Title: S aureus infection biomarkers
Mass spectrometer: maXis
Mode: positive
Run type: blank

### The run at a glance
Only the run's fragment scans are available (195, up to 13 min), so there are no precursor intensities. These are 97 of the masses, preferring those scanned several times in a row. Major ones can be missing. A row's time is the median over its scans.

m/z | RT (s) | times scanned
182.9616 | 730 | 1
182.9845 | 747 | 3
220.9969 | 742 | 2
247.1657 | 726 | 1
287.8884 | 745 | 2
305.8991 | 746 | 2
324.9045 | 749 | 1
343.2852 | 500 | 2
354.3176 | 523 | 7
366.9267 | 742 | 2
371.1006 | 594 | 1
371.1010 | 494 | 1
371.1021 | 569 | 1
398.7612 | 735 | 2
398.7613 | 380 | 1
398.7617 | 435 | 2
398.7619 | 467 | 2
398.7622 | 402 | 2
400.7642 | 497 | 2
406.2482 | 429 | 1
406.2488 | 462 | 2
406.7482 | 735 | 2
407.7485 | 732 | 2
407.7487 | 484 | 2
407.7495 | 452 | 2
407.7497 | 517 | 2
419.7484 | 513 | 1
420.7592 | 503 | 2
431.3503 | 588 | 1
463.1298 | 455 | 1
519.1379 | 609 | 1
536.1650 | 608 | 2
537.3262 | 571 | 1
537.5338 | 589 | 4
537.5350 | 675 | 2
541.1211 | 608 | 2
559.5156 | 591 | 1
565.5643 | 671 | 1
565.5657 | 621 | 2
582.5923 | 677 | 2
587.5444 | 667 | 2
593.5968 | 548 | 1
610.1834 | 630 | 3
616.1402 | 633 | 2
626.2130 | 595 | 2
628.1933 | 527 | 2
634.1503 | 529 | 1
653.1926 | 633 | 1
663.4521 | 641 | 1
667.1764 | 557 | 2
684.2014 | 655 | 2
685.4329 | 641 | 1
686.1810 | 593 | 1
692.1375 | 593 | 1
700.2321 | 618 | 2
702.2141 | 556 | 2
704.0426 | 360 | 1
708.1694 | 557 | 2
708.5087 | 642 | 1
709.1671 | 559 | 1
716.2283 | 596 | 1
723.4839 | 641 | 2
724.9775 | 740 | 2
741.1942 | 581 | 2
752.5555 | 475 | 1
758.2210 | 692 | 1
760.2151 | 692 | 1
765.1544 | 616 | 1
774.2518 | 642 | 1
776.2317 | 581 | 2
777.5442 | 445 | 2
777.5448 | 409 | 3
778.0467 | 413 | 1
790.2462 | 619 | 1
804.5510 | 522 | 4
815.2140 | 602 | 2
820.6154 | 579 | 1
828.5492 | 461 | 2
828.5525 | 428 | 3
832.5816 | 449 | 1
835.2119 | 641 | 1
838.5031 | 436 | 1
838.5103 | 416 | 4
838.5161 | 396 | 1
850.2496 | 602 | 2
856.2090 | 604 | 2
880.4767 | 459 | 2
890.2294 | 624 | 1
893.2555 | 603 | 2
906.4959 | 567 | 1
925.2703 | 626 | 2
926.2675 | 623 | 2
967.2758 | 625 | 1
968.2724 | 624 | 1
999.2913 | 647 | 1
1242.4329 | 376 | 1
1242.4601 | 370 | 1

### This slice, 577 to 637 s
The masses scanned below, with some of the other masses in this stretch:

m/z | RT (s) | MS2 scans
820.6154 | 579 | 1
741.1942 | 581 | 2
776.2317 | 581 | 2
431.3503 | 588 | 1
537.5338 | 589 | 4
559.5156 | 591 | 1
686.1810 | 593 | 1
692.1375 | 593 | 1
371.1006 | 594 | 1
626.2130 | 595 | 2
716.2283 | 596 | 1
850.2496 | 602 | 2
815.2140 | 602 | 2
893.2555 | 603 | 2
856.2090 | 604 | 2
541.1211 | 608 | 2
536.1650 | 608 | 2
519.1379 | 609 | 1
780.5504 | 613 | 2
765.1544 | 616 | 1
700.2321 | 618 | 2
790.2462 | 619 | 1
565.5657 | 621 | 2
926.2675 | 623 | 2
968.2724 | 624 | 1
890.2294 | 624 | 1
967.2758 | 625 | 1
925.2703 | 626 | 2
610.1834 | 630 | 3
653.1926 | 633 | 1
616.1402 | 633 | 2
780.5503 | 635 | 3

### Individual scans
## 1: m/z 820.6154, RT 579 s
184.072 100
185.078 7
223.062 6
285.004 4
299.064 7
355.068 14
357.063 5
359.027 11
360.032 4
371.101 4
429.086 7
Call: Best ion formula, uncertain: C48H87NO7P+. A better scan would help confirm this. (p = 0.72).
Assigned peaks:
  m/z 299.064 C13H16O6P+

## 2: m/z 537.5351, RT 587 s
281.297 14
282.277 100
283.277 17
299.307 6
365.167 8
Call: Tentatively N-[2-(hexadecanoylamino)ethyl]hexadecanamide, CCCCCCCCCCCCCCCC(=O)NCCNC(=O)CCCCCCCCCCCCCCC or a related isomer (C34H68N2O2, [M+H]+). (p = 0.52). Likely class: Fatty Acyls.
Chance of each structure for C34H68N2O2 [M+H]+:
  0.45 N-[2-(hexadecanoylamino)ethyl]hexadecanamide, CCCCCCCCCCCCCCCC(=O)NCCNC(=O)CCCCCCCCCCCCCCC
  0.55 something else
Assigned peaks:
  m/z 299.307 C18H39N2O+
  m/z 282.277 C18H36NO+

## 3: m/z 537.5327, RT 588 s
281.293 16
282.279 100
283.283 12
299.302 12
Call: Tentatively N-[2-(hexadecanoylamino)ethyl]hexadecanamide, CCCCCCCCCCCCCCCC(=O)NCCNC(=O)CCCCCCCCCCCCCCC or a related isomer (C34H68N2O2, [M+H]+). (p = 0.68).
Assigned peaks:
  m/z 299.302 C18H39N2O+
  m/z 282.279 C18H36NO+
  m/z 281.293 C18H37N2+

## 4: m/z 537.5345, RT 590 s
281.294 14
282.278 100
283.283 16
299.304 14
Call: Tentatively N-[2-(hexadecanoylamino)ethyl]hexadecanamide, CCCCCCCCCCCCCCCC(=O)NCCNC(=O)CCCCCCCCCCCCCCC or a related isomer (C34H68N2O2, [M+H]+). (p = 0.68). Likely class: Fatty Acyls.
Assigned peaks:
  m/z 299.304 C18H39N2O+
  m/z 282.278 C18H36NO+
  m/z 281.294 C18H37N2+

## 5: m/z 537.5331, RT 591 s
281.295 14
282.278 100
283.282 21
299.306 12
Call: Tentatively N-[2-(hexadecanoylamino)ethyl]hexadecanamide, CCCCCCCCCCCCCCCC(=O)NCCNC(=O)CCCCCCCCCCCCCCC or a related isomer (C34H68N2O2, [M+H]+). (p = 0.68). Likely class: Fatty Acyls.
Assigned peaks:
  m/z 299.306 C18H39N2O+
  m/z 282.278 C18H36NO+
  m/z 281.295 C18H37N2+

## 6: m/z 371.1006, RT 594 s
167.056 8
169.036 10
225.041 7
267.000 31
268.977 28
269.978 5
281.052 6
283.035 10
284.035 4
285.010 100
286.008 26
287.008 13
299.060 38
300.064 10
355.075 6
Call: Reads as siloxane background ion. (p = 0.95)

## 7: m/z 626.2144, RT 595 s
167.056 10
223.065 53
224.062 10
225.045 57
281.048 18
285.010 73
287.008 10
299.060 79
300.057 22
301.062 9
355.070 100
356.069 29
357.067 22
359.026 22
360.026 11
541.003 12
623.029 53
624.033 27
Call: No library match. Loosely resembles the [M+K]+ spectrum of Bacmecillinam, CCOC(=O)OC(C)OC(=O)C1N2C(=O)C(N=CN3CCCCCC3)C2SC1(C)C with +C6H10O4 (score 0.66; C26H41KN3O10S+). No confident formula.

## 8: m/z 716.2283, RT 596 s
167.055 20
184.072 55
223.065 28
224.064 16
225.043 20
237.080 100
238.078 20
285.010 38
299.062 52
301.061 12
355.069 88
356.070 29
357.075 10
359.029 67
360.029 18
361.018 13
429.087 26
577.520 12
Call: Reads as siloxane background ion. A better scan would help confirm this. (p = 0.93)

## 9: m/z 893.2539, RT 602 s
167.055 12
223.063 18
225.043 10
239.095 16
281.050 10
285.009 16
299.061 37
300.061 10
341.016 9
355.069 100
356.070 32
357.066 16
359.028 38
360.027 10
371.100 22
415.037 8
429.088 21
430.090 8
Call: Reads as siloxane background ion. (p = 0.95)

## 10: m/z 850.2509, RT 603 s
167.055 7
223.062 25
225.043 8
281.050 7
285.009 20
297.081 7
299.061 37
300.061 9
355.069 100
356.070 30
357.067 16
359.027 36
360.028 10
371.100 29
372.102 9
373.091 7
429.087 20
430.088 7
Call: Reads as siloxane background ion. (p = 0.95)

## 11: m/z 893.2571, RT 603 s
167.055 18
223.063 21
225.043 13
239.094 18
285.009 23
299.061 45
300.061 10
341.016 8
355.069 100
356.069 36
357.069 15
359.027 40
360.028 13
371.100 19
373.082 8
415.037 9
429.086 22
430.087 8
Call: Reads as siloxane background ion. (p = 0.95)

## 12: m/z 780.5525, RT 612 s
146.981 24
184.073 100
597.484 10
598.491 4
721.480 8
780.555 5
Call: Best ion formula, uncertain: C42H80NNaO8P+. (p = 0.62). Likely class: Glycerophospholipids.
Assigned peaks:
  m/z 780.555 C42H80NNaO8P+ precursor
  m/z 721.480 C39H71NaO8P+ loss of C3H9N
  m/z 146.981 C2H5NaO4P+

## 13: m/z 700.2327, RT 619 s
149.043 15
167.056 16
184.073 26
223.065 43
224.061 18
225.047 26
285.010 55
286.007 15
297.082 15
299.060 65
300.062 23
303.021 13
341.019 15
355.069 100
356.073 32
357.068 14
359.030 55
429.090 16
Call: Reads as siloxane background ion. (p = 0.95)

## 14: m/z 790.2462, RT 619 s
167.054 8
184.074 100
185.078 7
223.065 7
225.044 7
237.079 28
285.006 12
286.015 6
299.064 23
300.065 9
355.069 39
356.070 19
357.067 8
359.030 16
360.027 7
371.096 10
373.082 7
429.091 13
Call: Reads as siloxane background ion. (p = 0.95)

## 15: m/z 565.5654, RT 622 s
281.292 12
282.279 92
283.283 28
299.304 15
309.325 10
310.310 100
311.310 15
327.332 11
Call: [M+H]+ of C36H72N2O2; probably N-[2-(hexadecanoylamino)ethyl]octadecanamide, CCCCCCCCCCCCCCCCCC(=O)NCCNC(=O)CCCCCCCCCCCCCCC or a near isomer. (p = 0.73). Likely class: Fatty Acyls.
Assigned peaks:
  m/z 310.310 C20H40NO+
  m/z 309.325 C20H41N2+
  m/z 299.304 C18H39N2O+
  m/z 282.279 C18H36NO+
  m/z 281.292 C18H37N2+

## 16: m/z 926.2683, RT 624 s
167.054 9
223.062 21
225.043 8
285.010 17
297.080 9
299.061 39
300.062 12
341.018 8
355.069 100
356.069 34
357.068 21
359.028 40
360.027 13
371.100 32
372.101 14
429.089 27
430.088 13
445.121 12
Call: Reads as siloxane background ion. (p = 0.95)

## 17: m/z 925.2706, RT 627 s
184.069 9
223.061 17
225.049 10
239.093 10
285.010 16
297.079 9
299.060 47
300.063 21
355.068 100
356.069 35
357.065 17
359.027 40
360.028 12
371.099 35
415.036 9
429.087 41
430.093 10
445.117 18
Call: Reads as siloxane background ion. (p = 0.95)

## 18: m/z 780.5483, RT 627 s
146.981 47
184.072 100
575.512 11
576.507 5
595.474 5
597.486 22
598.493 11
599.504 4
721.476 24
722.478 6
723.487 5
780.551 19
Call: Best ion formula, uncertain: C42H80NNaO8P+. (p = 0.62). Likely class: Glycerophospholipids.
Assigned peaks:
  m/z 780.551 C42H80NNaO8P+ precursor
  m/z 723.487 C39H73NaO8P+ loss of C3H7N
  m/z 721.476 C39H71NaO8P+ loss of C3H9N
  m/z 595.474 C39H63O4+
  m/z 146.981 C2H5NaO4P+

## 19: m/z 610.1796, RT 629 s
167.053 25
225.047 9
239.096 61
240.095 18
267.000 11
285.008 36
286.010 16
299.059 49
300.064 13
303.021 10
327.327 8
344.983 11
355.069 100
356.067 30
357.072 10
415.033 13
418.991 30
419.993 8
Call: Reads as siloxane background ion. A better scan would help confirm this. (p = 0.93)

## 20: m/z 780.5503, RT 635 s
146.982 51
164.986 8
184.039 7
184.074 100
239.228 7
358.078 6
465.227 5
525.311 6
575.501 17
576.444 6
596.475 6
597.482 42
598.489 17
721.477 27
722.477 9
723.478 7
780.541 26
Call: Best ion formula, uncertain: C42H80NNaO8P+. (p = 0.62).
Assigned peaks:
  m/z 780.541 C42H80NNaO8P+ precursor
  m/z 722.477 C38H70NNaO8P+ loss of C4H10
  m/z 721.477 C39H71NaO8P+ loss of C3H9N
  m/z 184.039 C11H6NO2+
  m/z 146.982 C2H5NaO4P+

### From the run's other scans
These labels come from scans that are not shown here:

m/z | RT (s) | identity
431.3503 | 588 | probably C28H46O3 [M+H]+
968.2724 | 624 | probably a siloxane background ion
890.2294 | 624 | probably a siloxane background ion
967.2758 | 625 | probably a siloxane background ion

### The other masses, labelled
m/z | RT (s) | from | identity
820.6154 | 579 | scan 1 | tentatively C48H87NO7P+
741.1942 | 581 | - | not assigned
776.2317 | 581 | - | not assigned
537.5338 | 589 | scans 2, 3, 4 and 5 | tentatively N-[2-(hexadecanoylamino)ethyl]hexadecanamide or an isomer, C34H68N2O2 [M+H]+, usually a lab contaminant
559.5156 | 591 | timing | probably [M+Na]+ of the molecule that gives 537.5338 (tentatively N-[2-(hexadecanoylamino)ethyl]hexadecanamide or an isomer), usually a lab contaminant
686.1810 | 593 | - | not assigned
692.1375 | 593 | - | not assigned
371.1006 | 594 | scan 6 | probably a siloxane background ion
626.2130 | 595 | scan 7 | not assigned
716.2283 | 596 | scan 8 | probably a siloxane background ion
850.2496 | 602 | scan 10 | probably a siloxane background ion
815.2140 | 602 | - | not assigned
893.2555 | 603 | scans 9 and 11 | probably a siloxane background ion
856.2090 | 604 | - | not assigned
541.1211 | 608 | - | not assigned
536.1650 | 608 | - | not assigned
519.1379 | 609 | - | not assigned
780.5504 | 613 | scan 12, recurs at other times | tentatively C42H80NNaO8P+ (perhaps background, or a peak's tail)
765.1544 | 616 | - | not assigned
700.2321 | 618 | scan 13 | probably a siloxane background ion
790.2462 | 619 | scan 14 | probably a siloxane background ion
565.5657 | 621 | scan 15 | likely N-[2-(hexadecanoylamino)ethyl]octadecanamide or an isomer, C36H72N2O2 [M+H]+, usually a lab contaminant
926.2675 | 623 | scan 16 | probably a siloxane background ion
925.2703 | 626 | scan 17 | probably a siloxane background ion
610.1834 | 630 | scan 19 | probably a siloxane background ion
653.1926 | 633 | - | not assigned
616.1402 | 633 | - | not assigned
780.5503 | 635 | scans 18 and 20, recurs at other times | tentatively C42H80NNaO8P+ (perhaps background, or a peak's tail)

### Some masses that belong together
- At 589 s, 2 masses probably come from one molecule, tentatively N-[2-(hexadecanoylamino)ethyl]hexadecanamide or an isomer (C34H68N2O2), usually a lab contaminant: 537.5338 [M+H]+ and 559.5156 [M+Na]+.